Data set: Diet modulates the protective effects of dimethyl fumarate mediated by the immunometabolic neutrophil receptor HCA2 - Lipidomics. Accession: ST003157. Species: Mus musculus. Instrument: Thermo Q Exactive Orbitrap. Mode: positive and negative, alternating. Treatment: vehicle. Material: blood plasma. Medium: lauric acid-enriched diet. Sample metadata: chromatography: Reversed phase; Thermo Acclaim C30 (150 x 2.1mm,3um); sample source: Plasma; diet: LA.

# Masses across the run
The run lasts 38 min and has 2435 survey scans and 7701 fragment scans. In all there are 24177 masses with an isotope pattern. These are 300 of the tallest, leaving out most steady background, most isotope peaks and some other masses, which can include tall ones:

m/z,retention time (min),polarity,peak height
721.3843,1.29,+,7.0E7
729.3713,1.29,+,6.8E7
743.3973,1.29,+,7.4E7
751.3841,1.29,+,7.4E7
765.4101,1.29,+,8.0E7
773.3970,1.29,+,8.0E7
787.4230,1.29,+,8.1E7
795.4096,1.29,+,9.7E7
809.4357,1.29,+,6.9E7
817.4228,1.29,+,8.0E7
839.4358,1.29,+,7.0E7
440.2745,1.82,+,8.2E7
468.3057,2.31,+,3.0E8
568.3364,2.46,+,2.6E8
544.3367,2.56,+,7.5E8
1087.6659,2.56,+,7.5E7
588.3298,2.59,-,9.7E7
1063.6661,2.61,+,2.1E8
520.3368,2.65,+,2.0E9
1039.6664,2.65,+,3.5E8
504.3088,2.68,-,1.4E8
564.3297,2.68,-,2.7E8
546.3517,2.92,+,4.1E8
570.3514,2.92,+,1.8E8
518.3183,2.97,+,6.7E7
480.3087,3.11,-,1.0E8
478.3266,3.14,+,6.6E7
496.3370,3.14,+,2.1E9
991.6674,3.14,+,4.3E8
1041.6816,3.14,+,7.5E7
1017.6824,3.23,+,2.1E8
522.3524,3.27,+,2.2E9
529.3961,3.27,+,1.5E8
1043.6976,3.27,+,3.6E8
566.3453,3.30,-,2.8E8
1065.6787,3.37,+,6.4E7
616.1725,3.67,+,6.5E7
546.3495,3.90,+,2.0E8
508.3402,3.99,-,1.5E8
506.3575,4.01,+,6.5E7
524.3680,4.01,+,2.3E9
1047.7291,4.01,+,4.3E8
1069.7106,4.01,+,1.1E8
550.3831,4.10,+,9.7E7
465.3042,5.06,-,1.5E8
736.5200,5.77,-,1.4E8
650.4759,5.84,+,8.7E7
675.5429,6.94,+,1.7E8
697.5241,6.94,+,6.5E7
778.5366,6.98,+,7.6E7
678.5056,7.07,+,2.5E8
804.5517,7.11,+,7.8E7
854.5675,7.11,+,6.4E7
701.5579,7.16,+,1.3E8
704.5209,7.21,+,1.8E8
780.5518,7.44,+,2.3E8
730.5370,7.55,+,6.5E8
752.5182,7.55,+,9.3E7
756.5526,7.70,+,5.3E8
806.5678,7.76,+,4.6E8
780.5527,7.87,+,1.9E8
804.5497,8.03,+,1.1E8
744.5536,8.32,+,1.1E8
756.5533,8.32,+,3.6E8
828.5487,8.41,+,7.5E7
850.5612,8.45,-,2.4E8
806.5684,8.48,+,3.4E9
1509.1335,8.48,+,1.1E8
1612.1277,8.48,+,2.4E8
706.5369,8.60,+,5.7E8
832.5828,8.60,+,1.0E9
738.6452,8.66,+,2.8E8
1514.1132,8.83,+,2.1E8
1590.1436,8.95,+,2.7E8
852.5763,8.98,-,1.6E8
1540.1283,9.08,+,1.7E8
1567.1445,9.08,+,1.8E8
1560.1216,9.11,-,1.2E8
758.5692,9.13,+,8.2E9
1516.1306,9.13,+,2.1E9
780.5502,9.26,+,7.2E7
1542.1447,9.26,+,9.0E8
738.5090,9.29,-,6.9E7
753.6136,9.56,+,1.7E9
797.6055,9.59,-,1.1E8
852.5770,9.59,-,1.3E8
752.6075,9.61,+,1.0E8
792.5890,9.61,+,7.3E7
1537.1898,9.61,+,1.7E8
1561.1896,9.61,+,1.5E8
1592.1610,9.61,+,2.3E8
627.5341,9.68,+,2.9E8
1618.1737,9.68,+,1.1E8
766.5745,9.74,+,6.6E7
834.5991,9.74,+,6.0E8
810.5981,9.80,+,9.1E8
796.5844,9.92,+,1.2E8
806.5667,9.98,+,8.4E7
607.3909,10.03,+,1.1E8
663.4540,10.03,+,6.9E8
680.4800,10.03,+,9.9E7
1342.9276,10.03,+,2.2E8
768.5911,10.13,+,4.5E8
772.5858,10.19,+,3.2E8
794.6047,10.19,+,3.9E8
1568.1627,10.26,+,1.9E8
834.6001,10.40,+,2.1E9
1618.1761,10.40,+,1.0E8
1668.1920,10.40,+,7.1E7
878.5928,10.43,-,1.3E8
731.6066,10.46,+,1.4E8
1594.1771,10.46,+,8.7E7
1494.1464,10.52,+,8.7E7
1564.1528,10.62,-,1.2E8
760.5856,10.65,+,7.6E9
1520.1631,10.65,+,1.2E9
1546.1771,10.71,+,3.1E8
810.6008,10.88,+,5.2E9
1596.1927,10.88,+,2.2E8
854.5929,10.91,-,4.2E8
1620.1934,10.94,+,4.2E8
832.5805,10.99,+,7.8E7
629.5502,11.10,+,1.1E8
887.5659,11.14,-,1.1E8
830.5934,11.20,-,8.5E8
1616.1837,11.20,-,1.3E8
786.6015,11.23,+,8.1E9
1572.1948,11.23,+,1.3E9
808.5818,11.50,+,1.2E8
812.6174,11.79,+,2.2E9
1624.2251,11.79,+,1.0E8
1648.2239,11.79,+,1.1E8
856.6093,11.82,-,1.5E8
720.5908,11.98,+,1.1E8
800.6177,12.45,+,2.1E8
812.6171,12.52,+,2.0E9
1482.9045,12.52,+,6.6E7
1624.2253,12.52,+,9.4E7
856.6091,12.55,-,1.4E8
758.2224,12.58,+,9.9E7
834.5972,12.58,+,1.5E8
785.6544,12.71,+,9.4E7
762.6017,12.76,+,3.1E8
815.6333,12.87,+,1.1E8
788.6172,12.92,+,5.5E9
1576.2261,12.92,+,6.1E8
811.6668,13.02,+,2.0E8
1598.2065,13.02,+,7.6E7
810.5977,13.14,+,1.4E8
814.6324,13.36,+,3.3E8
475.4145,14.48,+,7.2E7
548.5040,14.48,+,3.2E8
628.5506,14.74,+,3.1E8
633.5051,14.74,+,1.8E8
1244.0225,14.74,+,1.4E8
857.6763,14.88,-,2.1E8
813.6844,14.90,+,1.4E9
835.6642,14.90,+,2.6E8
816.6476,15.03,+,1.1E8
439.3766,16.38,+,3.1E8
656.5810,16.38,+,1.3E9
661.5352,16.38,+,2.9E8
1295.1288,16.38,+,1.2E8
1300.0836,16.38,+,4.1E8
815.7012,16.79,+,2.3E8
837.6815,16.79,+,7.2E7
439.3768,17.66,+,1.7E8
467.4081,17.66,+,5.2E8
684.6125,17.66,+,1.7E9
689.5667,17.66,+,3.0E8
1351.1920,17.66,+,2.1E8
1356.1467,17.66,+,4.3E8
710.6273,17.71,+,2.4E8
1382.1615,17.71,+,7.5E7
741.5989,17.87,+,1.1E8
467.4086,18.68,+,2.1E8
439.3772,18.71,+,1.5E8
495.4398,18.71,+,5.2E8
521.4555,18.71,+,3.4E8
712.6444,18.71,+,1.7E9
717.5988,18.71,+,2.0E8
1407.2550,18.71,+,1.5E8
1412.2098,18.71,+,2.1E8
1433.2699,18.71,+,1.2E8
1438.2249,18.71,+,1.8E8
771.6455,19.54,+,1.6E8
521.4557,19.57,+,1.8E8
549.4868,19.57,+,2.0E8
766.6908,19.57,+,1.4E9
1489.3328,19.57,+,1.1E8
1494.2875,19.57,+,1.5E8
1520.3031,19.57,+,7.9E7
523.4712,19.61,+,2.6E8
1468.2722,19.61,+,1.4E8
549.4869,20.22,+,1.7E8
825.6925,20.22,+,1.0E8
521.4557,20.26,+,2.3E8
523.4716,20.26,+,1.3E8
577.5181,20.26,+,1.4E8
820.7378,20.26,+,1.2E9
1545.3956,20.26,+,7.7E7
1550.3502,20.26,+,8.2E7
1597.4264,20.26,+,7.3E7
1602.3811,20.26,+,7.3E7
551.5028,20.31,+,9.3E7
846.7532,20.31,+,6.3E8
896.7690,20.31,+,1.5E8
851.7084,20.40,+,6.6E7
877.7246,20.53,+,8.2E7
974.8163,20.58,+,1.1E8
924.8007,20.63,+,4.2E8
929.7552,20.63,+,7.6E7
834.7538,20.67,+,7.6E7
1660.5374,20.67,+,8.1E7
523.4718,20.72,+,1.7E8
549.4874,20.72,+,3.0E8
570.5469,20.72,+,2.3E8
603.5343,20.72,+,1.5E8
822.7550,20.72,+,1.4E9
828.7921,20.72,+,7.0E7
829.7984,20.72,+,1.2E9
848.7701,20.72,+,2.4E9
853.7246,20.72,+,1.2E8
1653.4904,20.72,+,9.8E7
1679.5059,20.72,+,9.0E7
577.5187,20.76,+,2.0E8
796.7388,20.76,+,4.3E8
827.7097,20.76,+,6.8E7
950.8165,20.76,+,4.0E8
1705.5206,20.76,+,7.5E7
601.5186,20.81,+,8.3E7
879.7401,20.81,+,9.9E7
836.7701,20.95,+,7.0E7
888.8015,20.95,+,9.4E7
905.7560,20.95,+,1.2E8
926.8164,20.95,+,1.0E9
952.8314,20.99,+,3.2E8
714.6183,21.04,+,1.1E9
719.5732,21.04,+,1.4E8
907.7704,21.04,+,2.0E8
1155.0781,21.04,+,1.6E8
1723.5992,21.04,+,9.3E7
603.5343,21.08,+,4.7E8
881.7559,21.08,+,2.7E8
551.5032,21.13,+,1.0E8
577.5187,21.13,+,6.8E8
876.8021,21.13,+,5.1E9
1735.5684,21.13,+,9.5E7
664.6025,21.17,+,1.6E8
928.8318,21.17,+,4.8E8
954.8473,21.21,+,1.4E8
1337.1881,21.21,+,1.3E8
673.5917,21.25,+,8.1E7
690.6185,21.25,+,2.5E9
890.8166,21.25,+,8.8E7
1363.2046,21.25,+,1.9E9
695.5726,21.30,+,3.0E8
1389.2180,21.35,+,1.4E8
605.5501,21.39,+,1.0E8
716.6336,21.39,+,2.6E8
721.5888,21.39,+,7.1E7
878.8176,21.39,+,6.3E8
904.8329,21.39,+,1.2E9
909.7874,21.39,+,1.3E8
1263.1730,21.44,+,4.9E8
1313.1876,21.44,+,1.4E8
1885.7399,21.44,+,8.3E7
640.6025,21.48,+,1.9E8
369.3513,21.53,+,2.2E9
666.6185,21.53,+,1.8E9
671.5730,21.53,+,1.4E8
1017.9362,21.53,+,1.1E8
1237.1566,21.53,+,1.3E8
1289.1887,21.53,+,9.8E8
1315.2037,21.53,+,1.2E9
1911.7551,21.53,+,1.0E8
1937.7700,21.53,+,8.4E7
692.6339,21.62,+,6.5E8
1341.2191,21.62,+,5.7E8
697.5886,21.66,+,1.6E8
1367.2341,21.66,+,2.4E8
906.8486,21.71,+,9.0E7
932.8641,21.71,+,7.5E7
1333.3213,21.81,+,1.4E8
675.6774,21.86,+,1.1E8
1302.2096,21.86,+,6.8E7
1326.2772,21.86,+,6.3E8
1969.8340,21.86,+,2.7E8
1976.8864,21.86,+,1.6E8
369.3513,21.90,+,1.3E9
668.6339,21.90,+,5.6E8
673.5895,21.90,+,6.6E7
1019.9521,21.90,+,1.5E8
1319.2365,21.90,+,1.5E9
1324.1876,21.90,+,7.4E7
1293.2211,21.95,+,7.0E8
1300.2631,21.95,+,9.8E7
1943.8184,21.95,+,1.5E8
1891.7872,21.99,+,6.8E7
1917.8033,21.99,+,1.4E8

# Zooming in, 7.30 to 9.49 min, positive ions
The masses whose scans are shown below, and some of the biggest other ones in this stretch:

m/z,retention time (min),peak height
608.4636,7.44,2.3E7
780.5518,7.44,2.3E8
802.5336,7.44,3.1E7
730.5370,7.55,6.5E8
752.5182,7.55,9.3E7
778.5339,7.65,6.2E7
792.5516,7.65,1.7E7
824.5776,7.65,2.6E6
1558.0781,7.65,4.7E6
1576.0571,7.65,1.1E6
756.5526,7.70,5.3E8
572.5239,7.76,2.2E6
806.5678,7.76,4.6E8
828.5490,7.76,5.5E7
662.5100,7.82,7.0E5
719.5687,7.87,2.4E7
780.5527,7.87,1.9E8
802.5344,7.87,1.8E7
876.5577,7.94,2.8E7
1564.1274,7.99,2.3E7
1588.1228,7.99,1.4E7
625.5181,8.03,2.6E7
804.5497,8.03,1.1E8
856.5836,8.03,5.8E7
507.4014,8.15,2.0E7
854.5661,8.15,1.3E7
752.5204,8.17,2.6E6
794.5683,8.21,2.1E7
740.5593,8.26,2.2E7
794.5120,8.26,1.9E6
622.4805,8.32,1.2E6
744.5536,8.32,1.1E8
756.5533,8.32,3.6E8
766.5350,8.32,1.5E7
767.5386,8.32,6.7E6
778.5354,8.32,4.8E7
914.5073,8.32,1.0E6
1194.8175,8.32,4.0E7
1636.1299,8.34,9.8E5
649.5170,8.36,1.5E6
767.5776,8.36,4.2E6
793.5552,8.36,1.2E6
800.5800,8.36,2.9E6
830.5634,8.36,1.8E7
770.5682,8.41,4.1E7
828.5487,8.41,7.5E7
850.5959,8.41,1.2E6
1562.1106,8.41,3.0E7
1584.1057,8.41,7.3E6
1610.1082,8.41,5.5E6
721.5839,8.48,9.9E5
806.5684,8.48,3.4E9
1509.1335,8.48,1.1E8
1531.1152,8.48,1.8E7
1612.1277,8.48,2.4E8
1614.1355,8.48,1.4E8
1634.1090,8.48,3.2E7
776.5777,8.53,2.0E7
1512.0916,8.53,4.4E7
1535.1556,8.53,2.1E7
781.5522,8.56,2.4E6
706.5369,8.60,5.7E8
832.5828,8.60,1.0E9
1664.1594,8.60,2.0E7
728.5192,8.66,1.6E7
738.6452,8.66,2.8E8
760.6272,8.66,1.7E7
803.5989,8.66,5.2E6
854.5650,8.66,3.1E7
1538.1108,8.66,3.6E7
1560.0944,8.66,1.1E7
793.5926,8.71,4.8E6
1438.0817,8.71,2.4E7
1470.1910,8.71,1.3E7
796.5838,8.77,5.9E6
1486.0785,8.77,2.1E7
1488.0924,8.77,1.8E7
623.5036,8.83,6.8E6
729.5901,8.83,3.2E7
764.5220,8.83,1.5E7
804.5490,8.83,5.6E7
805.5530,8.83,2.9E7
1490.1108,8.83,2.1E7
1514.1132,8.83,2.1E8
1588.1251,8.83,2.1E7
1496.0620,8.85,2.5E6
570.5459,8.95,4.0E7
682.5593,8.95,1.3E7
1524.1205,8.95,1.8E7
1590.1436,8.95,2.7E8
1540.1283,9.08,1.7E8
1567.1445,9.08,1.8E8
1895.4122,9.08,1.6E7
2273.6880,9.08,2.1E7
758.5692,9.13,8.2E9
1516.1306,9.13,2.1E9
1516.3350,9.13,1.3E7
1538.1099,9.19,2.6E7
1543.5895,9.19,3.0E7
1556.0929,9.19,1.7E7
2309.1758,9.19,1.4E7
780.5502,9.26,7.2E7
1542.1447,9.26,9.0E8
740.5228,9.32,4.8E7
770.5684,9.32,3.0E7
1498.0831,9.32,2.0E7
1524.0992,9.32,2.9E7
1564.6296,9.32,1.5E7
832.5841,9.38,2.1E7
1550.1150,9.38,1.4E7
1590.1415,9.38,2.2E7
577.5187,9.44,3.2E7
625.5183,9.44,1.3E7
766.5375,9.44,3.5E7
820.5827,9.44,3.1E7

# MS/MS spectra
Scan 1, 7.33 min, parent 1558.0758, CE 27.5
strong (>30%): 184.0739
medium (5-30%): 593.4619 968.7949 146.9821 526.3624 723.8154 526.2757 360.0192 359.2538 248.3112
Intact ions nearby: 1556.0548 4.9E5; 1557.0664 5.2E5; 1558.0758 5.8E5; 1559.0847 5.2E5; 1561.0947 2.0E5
The ion is C86H156N2NaO16P2+. This ion alone may not settle the call.

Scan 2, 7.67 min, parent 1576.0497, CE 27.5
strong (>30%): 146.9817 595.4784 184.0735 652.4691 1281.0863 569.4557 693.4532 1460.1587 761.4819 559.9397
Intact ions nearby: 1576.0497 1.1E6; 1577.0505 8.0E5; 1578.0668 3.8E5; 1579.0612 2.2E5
Best ion formula, uncertain: C90H149N2O16P2+. This ion alone may not settle the call. Much of the strong signal is not assigned to this ion.

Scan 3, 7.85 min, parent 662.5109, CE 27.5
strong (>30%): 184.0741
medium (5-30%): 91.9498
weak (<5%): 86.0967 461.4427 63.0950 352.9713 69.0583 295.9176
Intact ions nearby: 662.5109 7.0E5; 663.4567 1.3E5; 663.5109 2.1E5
ether phosphatidylcholine; PC O-28:1; C36H72NO7P; [M+H]+.
Fragment ions:
- 184.0741 C5H15NO4P+

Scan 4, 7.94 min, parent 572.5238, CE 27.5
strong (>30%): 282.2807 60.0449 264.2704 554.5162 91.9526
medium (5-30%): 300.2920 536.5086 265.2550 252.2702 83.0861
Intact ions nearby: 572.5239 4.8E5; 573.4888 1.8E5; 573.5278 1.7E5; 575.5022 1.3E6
The ion is C34H70NO5+. Confidence 1.00. Class: Sphingolipids.
Fragment ions:
- 60.0449 C2H6NO+
- 83.0861 C6H11+
- 252.2702 C17H34N+
- 264.2704 C18H34N+
- 265.2550 C18H33O+
- 282.2807 C18H36NO+
- 300.2920 C18H38NO2+
- 536.5086 C34H66NO3+
- 554.5162 C34H68NO4+

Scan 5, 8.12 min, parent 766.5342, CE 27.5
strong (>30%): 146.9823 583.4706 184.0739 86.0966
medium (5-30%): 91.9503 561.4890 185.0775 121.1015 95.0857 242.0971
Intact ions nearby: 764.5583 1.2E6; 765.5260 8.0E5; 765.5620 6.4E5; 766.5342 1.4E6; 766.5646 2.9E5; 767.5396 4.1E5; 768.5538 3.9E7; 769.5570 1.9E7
Best ion formula, uncertain: C41H78NNaO8P+.
Fragment ions:
- 86.0966 C5H12N+
- 95.0857 C7H11+
- 121.1015 C9H13+
- 146.9823 C2H5NaO4P+

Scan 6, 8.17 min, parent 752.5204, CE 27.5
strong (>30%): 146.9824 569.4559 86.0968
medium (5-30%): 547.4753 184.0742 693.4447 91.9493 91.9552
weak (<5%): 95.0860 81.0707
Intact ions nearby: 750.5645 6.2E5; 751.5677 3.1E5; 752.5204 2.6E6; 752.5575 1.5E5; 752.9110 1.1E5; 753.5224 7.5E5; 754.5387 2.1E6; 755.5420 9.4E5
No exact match. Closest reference: PC 34:1 ([M+Na]+ 782.5670), shifted by -30.0470 (-C2H6). So [M+Na]+ of C40H76NO8P. The scaffold is a hypothesis.
Fragment ions:
- 81.0707 C6H9+
- 86.0968 C5H12N+
- 95.0860 C7H11+
- 146.9824 C2H5NaO4P+
- 693.4447 C37H67NaO8P+

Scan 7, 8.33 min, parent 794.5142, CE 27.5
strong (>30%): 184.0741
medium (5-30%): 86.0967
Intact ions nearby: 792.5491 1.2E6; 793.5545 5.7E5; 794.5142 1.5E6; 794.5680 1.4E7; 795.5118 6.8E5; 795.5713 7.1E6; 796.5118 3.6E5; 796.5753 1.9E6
Probably PC 34:3, C42H78NO8P, as [M+K]+. This ion alone may not settle the call. Confidence 0.85. The spectrum may be mixed.
Fragment ions:
- 86.0967 C5H12N+

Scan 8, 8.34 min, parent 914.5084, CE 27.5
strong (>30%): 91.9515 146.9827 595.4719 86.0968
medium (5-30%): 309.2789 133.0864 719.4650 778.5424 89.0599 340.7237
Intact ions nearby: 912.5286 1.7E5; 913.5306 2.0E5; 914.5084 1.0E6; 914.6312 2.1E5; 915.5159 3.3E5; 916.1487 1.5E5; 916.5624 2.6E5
Small ions: 89.0599 C4H9O2+, 86.0968 C5H12N+. Possible markers: 86.0968 (leucine or isoleucine immonium). Formula: undetermined. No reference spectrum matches.

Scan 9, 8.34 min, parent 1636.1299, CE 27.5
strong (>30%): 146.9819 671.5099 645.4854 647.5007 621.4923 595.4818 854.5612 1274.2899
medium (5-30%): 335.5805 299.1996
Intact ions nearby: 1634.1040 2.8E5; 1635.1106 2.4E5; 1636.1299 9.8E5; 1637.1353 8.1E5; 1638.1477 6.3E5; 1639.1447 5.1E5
Best ion formula, uncertain: C94H161N2O16P2+. This ion alone may not settle the call. Much of the strong signal is not assigned to this ion.

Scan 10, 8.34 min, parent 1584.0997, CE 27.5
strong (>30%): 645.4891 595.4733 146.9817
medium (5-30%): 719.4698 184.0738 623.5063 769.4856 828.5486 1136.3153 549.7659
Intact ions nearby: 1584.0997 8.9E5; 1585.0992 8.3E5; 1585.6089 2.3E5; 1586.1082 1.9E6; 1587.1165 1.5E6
Best ion formula, uncertain: C90H157N2O16P2+. This ion alone may not settle the call. Much of the strong signal is not assigned to this ion.

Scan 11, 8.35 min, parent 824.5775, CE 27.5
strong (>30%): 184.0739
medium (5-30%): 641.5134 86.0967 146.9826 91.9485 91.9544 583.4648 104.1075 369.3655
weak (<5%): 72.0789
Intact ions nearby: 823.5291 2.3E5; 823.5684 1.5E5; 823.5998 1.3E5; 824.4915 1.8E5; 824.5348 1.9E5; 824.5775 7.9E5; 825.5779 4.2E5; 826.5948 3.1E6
C46H83NO9P+; most likely C46H82NO9P as [M+H]+. No structure assigned. A better scan would help confirm this. Confidence 0.75.
Fragment ions:
- 86.0967 C5H12N+
- 104.1075 C5H14NO+
- 184.0739 C5H15NO4P+

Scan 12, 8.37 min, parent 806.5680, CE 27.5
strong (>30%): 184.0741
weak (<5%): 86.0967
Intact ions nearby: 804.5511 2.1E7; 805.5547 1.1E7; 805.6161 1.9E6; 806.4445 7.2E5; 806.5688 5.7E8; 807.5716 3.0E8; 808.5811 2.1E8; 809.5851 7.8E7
[M+H]+ of PC 38:6, C46H80NO8P. Confidence 0.97.
Fragment ions:
- 86.0967 C5H12N+
- 184.0741 C5H15NO4P+

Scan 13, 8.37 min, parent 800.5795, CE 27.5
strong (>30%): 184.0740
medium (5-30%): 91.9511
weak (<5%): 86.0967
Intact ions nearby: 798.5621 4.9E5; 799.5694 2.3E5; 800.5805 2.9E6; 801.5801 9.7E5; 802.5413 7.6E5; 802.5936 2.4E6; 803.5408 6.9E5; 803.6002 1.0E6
Tentatively the lipid PC 36:3;O (C44H82NO9P, [M+H]+). Confidence 0.64.
Fragment ions:
- 86.0967 C5H12N+
- 184.0740 C5H15NO4P+

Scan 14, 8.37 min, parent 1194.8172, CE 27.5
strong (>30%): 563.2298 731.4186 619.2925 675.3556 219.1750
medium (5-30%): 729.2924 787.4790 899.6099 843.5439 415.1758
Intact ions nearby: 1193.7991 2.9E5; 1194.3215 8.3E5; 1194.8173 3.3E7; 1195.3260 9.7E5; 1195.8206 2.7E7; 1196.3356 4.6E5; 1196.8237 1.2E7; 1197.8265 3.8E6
Best ion formula, uncertain: C73H112NO12+. Confidence 0.35.
Fragment ions:
- 219.1750 C15H23O+
- 415.1758 C23H27O7+
- 675.3556 C40H51O9+
- 729.2924 C41H45O12+
- 731.4186 C44H59O9+
- 787.4790 C48H67O9+
- 843.5439 C52H75O9+
- 899.6099 C56H83O9+

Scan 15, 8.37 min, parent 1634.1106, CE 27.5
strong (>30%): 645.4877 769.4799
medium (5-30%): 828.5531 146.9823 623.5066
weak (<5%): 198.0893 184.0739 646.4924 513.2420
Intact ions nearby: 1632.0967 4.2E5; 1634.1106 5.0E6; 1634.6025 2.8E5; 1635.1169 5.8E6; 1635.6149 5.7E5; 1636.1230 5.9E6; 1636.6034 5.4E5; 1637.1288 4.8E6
The ion is C92H160N2NaO16P2+. This ion alone may not settle the call. Much of the strong signal is not assigned to this ion.

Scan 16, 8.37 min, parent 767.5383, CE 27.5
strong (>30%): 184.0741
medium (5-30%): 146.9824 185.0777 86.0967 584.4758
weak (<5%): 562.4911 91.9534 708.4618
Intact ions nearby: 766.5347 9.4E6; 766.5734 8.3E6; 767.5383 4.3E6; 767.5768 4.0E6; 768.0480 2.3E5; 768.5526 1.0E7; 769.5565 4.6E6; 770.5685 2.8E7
The ion is C41H78NNaO8P+. Confidence 0.91. Class: Glycerophospholipids. The selected precursor is its M+1 isotope peak.

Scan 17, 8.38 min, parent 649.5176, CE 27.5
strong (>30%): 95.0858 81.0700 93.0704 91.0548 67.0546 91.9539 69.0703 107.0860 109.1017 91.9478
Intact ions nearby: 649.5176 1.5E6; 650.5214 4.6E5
C43H69O4+; most likely C43H70O5 as [M+H-H2O]+. No structure assigned. Confidence 0.85. Class: Glycerolipids.
Fragment ions:
- 67.0546 C5H7+
- 69.0703 C5H9+
- 81.0700 C6H9+
- 91.0548 C7H7+
- 93.0704 C7H9+
- 95.0858 C7H11+
- 107.0860 C8H11+
- 109.1017 C8H13+

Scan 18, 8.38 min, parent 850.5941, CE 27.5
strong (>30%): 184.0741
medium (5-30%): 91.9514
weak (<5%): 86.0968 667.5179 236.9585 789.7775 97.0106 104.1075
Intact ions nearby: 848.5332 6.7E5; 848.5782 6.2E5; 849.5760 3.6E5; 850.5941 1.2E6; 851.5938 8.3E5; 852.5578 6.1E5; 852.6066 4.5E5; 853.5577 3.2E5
C48H85NO9P+; most likely C48H84NO9P as [M+H]+. No structure assigned. Confidence 0.88. Class: Glycerophospholipids.
Fragment ions:
- 86.0968 C5H12N+
- 184.0741 C5H15NO4P+

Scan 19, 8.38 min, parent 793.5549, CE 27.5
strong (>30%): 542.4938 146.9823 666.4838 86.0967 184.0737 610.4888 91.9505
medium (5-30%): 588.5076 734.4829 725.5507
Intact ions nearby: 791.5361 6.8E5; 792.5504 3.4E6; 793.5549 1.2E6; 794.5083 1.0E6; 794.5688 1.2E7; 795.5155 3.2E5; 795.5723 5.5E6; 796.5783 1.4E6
Best ion formula, uncertain: C45H79NO8P+.

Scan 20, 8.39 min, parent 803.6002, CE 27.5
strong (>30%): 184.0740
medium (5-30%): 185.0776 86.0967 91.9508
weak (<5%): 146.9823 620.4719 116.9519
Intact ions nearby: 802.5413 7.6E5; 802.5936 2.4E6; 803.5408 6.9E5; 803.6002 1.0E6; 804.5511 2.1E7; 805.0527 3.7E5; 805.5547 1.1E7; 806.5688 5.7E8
Probably PC 36:2;O, C44H84NO9P, as [M+H]+. The selected precursor is its M+1 isotope peak. Confidence 0.87.

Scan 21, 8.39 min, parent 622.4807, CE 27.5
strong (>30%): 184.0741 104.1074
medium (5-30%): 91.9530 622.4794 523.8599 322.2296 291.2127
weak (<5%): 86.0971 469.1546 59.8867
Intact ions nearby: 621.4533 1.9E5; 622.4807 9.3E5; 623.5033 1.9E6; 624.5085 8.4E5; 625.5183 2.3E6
Probably PC O-25:0, C33H68NO7P, as [M+H]+. Confidence 0.78.
Fragment ions:
- 86.0971 C5H12N+
- 104.1074 C5H14NO+
- 184.0741 C5H15NO4P+
- 291.2127 C22H27+
- 622.4794 C33H69NO7P+ (precursor)

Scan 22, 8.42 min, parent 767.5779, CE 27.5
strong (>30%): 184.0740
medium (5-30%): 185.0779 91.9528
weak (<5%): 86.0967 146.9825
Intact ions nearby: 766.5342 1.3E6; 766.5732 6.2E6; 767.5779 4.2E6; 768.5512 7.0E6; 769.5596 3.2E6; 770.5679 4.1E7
The ion is C44H81NO7P+. Confidence 0.98. Class: Glycerophospholipids. The selected precursor is its M+1 isotope peak.

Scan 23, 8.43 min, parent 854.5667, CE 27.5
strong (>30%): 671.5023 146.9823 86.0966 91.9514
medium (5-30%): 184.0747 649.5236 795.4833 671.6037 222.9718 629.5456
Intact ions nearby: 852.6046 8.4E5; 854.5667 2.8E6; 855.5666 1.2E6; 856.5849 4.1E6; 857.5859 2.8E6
C48H82NNaO8P+; most likely C48H82NO8P as [M+Na]+. No structure assigned. Confidence 0.75.
Fragment ions:
- 86.0966 C5H12N+
- 146.9823 C2H5NaO4P+

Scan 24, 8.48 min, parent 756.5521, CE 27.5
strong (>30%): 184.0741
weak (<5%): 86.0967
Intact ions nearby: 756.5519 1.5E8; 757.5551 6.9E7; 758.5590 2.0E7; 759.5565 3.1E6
Appears at about the same time as scan 7, and together they fit one molecule, C42H78NO8P, as [M+K]+ there and [M+H]+ here. So this ion is probably C42H79NO8P+.
Fragment ions:
- 184.0741 C5H15NO4P+

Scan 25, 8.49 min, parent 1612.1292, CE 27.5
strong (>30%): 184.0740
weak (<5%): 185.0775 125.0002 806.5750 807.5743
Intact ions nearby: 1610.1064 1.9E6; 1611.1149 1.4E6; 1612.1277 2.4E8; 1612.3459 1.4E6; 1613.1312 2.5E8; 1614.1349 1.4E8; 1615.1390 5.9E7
Comes out with scan 12, and together they fit one molecule, C46H80NO8P, as [M+H]+ there and [2M+H]+ here. Probably PC 38:6, C46H80NO8P, as [2M+H]+. This ion alone may not settle the call. Confidence 0.87.
Fragment ions:
- 184.0740 C5H15NO4P+

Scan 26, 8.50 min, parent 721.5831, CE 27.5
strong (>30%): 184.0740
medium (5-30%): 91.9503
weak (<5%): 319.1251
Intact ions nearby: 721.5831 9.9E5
Best ion formula, uncertain: C39H82N2O7P+. Confidence 0.64.
Fragment ions:
- 184.0740 C5H15NO4P+

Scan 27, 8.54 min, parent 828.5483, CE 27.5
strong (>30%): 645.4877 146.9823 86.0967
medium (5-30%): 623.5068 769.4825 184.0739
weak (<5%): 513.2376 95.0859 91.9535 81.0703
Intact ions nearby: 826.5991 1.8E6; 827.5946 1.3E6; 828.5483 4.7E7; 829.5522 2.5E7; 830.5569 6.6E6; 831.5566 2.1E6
Comes out with scan 12, and together they fit one molecule, C46H80NO8P, as [M+H]+ there and [M+Na]+ here. So this ion is probably C46H80NNaO8P+.
Fragment ions:
- 86.0967 C5H12N+
- 146.9823 C2H5NaO4P+
- 513.2376 C27H39NaO6P+
- 769.4825 C43H71NaO8P+

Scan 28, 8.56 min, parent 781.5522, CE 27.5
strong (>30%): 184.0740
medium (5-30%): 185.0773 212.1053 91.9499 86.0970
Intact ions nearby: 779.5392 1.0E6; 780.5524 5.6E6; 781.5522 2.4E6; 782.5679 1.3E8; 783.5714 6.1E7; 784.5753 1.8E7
Probably PC 36:5, C44H78NO8P, as [M+H]+. The selected precursor is its M+1 isotope peak. Confidence 0.78.

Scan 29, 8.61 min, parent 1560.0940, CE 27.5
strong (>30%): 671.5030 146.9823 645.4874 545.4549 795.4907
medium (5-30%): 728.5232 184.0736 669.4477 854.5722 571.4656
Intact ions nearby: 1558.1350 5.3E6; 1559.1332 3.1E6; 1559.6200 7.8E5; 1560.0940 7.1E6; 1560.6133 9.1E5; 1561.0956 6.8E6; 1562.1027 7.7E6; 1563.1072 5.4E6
Best ion formula, uncertain: C88H157N2O16P2+. This ion alone may not settle the call. Much of the strong signal is not assigned to this ion.

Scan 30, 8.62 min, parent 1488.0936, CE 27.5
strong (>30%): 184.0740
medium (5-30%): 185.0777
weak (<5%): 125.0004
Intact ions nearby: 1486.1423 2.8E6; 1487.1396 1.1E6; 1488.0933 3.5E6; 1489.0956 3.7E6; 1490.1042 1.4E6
Best ion formula, uncertain: C82H157N2O16P2+.
Fragment ions:
- 184.0740 C5H15NO4P+

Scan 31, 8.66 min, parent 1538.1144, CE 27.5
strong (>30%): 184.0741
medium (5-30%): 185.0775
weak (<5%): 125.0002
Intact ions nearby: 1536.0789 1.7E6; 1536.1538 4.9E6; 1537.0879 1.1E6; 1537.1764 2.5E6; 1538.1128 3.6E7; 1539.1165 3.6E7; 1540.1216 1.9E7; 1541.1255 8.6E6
Probably PC 34:2, C42H80NO8P, as [2M+Na]+. This ion alone may not settle the call. Confidence 0.85.

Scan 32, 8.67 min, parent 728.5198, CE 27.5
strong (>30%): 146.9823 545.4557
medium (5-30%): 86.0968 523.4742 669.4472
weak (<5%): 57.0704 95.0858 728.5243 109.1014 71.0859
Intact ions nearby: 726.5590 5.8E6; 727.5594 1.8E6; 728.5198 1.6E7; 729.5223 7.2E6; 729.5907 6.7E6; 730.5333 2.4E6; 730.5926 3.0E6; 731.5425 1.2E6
C38H76NNaO8P+; most likely C38H76NO8P as [M+Na]+. No structure assigned. Confidence 0.92. Class: Glycerophospholipids.
Fragment ions:
- 57.0704 C4H9+
- 86.0968 C5H12N+
- 146.9823 C2H5NaO4P+
- 669.4472 C35H67NaO8P+
- 728.5243 C38H76NNaO8P+ (precursor)

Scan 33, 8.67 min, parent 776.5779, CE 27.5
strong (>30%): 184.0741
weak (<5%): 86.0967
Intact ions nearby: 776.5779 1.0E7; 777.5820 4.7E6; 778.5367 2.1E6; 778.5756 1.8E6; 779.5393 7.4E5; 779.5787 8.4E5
Probably PC 34:1;O, C42H82NO9P, as [M+H]+. Confidence 0.74.
Fragment ions:
- 86.0967 C5H12N+
- 184.0741 C5H15NO4P+

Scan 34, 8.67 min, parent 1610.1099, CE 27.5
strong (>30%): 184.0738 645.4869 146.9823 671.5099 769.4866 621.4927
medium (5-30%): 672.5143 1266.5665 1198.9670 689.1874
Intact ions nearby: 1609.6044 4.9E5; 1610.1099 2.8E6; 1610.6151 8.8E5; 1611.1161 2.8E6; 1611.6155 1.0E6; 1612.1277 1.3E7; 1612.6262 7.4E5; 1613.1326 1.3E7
The ion is C90H160N2NaO16P2+. This ion alone may not settle the call. Much of the strong signal is not assigned to this ion.

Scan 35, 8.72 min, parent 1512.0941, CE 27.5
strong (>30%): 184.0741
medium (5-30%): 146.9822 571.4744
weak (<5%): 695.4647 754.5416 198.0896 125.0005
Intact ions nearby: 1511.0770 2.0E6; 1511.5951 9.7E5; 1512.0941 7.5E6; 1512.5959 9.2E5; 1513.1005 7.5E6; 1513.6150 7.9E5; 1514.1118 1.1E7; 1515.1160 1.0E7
Probably PC 34:3, C42H78NO8P, as [2M+H]+. This ion alone may not settle the call. Confidence 0.80.
Fragment ions:
- 184.0741 C5H15NO4P+

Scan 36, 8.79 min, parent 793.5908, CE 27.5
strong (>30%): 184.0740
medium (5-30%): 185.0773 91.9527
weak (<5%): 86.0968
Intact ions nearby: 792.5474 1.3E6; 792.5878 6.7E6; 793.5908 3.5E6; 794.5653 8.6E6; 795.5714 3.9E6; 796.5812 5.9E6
Tentatively the lipid PC O-38:6 (C46H82NO7P, [M+H]+). The selected precursor is its M+1 isotope peak. Confidence 0.58.

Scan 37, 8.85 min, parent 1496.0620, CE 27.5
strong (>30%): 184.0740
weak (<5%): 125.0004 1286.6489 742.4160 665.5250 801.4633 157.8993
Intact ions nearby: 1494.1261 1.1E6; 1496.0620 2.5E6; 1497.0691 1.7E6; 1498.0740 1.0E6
Probably PE O-38:7, C43H74NO7P, as [2M+H]+. This ion alone may not settle the call. Confidence 0.87.
Fragment ions:
- 125.0004 C2H6O4P+
- 184.0740 C5H15NO4P+

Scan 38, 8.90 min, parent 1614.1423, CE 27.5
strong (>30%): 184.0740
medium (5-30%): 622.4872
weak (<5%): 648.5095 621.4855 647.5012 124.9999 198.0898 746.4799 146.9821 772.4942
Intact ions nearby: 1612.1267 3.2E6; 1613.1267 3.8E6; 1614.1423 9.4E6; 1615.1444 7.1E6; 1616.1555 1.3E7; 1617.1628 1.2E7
Best ion formula, uncertain: C90H164N2NaO16P2+.

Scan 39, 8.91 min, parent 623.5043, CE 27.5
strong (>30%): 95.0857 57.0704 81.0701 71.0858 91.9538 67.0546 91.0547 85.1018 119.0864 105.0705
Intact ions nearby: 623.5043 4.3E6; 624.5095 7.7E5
Best ion formula, uncertain: C41H67O4+.
Fragment ions:
- 57.0704 C4H9+
- 67.0546 C5H7+
- 71.0858 C5H11+
- 81.0701 C6H9+
- 85.1018 C6H13+
- 91.0547 C7H7+
- 95.0857 C7H11+
- 105.0705 C8H9+
- 119.0864 C9H11+

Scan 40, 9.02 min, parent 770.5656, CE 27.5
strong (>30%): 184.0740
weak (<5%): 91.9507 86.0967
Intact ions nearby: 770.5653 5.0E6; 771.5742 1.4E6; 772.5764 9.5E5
The ion is C43H81NO8P+. Confidence 0.91. Class: Glycerophospholipids. A better scan would help confirm this.
Fragment ions:
- 184.0740 C5H15NO4P+

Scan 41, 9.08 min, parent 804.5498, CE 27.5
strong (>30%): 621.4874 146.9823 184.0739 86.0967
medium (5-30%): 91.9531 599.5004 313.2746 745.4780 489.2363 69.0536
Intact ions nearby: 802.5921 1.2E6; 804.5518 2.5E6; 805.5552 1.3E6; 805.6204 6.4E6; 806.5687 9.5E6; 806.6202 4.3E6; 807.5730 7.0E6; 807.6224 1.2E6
Best ion formula, uncertain: C44H80NNaO8P+. Confidence 0.62. Class: Glycerophospholipids.
Fragment ions:
- 86.0967 C5H12N+
- 146.9823 C2H5NaO4P+
- 313.2746 C19H37O3+
- 489.2363 C25H39NaO6P+
- 745.4780 C41H71NaO8P+

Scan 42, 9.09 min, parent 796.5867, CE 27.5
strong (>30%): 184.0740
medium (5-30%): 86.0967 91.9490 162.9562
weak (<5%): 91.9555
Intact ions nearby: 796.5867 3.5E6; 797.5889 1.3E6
Best ion formula, uncertain: C45H83NO8P+. Confidence 0.88. Class: Glycerophospholipids.
Fragment ions:
- 86.0967 C5H12N+
- 184.0740 C5H15NO4P+

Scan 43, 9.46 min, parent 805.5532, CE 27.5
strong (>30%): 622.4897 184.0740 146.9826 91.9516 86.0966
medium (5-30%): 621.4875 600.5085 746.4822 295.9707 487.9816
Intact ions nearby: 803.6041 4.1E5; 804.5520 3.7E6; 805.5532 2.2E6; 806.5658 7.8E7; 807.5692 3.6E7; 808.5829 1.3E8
Best ion formula, uncertain: C44H80NNaO8P+. Confidence 0.74. Class: Glycerophospholipids. The selected precursor is its M+1 isotope peak.

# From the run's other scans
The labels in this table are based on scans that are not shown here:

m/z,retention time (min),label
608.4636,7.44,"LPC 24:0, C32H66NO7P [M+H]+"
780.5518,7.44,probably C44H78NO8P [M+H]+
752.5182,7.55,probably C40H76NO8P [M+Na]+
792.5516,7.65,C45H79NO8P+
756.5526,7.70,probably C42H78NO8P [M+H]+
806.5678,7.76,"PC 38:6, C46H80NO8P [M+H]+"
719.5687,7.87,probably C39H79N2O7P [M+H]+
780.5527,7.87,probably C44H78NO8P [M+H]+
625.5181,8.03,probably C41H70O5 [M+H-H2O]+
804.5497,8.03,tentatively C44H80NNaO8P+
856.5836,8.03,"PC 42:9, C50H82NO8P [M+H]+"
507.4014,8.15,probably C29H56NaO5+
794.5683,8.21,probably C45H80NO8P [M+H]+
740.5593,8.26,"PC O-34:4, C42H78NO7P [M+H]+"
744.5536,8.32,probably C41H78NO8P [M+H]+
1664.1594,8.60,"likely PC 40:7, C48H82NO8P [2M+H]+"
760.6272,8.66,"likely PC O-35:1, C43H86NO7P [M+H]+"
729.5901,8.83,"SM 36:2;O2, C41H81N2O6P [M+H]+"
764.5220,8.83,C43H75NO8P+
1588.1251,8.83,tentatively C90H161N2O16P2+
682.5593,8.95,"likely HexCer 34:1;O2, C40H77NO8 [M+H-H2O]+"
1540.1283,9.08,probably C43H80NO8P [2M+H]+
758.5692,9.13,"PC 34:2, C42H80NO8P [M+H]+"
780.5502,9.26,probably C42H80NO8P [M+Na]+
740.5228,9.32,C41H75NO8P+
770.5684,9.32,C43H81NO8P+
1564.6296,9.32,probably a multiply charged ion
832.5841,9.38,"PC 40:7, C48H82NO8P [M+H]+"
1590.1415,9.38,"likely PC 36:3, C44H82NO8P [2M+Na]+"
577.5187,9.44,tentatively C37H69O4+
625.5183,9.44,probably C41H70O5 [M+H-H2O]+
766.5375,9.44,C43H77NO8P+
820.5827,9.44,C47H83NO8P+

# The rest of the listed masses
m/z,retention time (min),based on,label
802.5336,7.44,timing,probably [M+Na]+ of the molecule that gives 780.5518 (C44H78NO8P)
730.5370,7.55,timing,probably [M+H]+ of the molecule that gives 752.5182 (C40H76NO8P)
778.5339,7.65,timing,probably [M+Na]+ of the molecule that gives 756.5526 (C42H78NO8P)
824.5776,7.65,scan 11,probably C46H82NO9P [M+H]+
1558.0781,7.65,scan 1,probably C86H156N2NaO16P2+
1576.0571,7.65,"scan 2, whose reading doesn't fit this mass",unknown
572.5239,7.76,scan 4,C34H70NO5+
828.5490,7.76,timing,probably [M+Na]+ of the molecule that gives 806.5678 (PC 38:6)
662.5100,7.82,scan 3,"PC O-28:1, C36H72NO7P [M+H]+"
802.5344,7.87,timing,probably [M+Na]+ of the molecule that gives 780.5527 (C44H78NO8P)
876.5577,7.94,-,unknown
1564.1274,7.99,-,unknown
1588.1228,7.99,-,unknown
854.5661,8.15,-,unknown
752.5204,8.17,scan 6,probably C40H76NO8P [M+Na]+
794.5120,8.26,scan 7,"likely PC 34:3, C42H78NO8P [M+K]+ (the spectrum may be mixed)"
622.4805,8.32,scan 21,"likely PC O-25:0, C33H68NO7P [M+H]+"
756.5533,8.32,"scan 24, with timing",probably [M+H]+ of the molecule that gives 794.5120 (likely PC 34:3)
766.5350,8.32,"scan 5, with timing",probably [M+Na]+ of the molecule that gives 744.5536 (C41H78NO8P)
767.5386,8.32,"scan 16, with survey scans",probably an isotope peak of 766.5350
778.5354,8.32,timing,probably [M+Na]+ of the molecule that gives 794.5120 (likely PC 34:3)
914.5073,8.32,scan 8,unknown
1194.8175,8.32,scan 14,tentatively C73H112NO12+
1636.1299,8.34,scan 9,tentatively C94H161N2O16P2+ (the spectrum may be mixed)
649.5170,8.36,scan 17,probably C43H70O5 [M+H-H2O]+
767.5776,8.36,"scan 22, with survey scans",probably an isotope peak of 766.5732
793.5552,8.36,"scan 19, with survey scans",probably an isotope peak of 792.5493
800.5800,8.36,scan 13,"tentatively PC 36:3;O, C44H82NO9P [M+H]+"
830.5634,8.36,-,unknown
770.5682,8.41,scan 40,probably C43H81NO8P+
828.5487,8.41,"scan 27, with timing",probably [M+Na]+ of the molecule that gives 806.5684 (PC 38:6)
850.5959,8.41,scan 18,probably C48H84NO9P [M+H]+
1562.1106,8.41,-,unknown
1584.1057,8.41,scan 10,tentatively C90H157N2O16P2+ (the spectrum may be mixed)
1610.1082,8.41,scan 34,probably C90H160N2NaO16P2+ (the spectrum may be mixed)
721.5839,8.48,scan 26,tentatively C39H82N2O7P+
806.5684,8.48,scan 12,"PC 38:6, C46H80NO8P [M+H]+"
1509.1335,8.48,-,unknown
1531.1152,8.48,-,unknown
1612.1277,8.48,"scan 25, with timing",probably [2M+H]+ of the molecule that gives 806.5684 (PC 38:6)
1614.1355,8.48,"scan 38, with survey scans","probably an isotope peak of 1612.1277, and not the ion that its scan alone suggests"
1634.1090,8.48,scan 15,probably C92H160N2NaO16P2+ (the spectrum may be mixed)
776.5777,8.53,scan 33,"likely PC 34:1;O, C42H82NO9P [M+H]+"
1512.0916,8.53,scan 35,"likely PC 34:3, C42H78NO8P [2M+H]+"
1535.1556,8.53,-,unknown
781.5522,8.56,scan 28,perhaps an isotope peak of C44H79NO8P+
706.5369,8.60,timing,probably [M+H]+ of the molecule that gives 728.5192 (C38H76NO8P)
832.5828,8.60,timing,probably [M+H]+ of the molecule that gives 1664.1594 (likely PC 40:7)
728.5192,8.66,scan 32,probably C38H76NO8P [M+Na]+
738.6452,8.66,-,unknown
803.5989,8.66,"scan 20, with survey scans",probably an isotope peak of 802.5942
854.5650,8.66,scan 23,probably C48H82NO8P [M+Na]+
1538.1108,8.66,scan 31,"likely PC 34:2, C42H80NO8P [2M+Na]+"
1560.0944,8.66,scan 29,tentatively C88H157N2O16P2+ (the spectrum may be mixed)
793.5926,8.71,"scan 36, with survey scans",probably an isotope peak of 792.5875
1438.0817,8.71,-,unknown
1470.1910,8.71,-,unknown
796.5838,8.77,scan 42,tentatively C45H83NO8P+
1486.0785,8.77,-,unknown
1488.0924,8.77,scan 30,tentatively C82H157N2O16P2+
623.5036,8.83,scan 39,tentatively C41H67O4+
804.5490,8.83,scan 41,tentatively C44H80NNaO8P+
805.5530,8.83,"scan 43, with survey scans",probably an isotope peak of 804.5490
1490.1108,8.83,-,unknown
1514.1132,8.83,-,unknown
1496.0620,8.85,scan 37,"likely PE O-38:7, C43H74NO7P [2M+H]+"
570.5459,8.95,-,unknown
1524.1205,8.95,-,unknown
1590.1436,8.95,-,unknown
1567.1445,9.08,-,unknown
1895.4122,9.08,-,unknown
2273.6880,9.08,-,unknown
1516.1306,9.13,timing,probably [2M+H]+ of the molecule that gives 758.5692 (PC 34:2)
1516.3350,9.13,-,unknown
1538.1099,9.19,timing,probably [2M+Na]+ of the molecule that gives 758.5692 (PC 34:2)
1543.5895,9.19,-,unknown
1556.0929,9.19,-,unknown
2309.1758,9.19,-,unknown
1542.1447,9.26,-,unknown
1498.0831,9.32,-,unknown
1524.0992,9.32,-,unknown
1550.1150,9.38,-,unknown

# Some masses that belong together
- At 7.44 min, 2 masses probably come from one molecule, C44H78NO8P: 780.5518 [M+H]+ and 802.5336 [M+Na]+.
- At 7.55 min, 2 masses probably come from one molecule, C40H76NO8P: 752.5182 [M+Na]+ and 730.5370 [M+H]+.
- At 7.70 min, 2 masses probably come from one molecule, C42H78NO8P: 756.5526 [M+H]+ and 778.5339 [M+Na]+.
- At 7.76 min, 2 masses probably come from one molecule, PC 38:6 (C46H80NO8P): 806.5678 [M+H]+ and 828.5490 [M+Na]+.
- At 7.87 min, 2 masses probably come from one molecule, C44H78NO8P: 780.5527 [M+H]+ and 802.5344 [M+Na]+.
- At 8.26 min, 3 masses probably come from one molecule, likely PC 34:3 (C42H78NO8P): 794.5120 [M+K]+, 756.5533 [M+H]+ and 778.5354 [M+Na]+.
- At 8.32 min, 2 masses probably come from one molecule, C41H78NO8P: 744.5536 [M+H]+ and 766.5350 [M+Na]+.
- At 8.48 min, 3 masses probably come from one molecule, PC 38:6 (C46H80NO8P): 806.5684 [M+H]+, 828.5487 [M+Na]+ and 1612.1277 [2M+H]+.
- At 8.60 min, 2 masses probably come from one molecule, likely PC 40:7 (C48H82NO8P): 1664.1594 [2M+H]+ and 832.5828 [M+H]+.
- At 8.66 min, 2 masses probably come from one molecule, C38H76NO8P: 728.5192 [M+Na]+ and 706.5369 [M+H]+.
- At 9.13 min, 3 masses probably come from one molecule, PC 34:2 (C42H80NO8P): 758.5692 [M+H]+, 1516.1306 [2M+H]+ and 1538.1099 [2M+Na]+.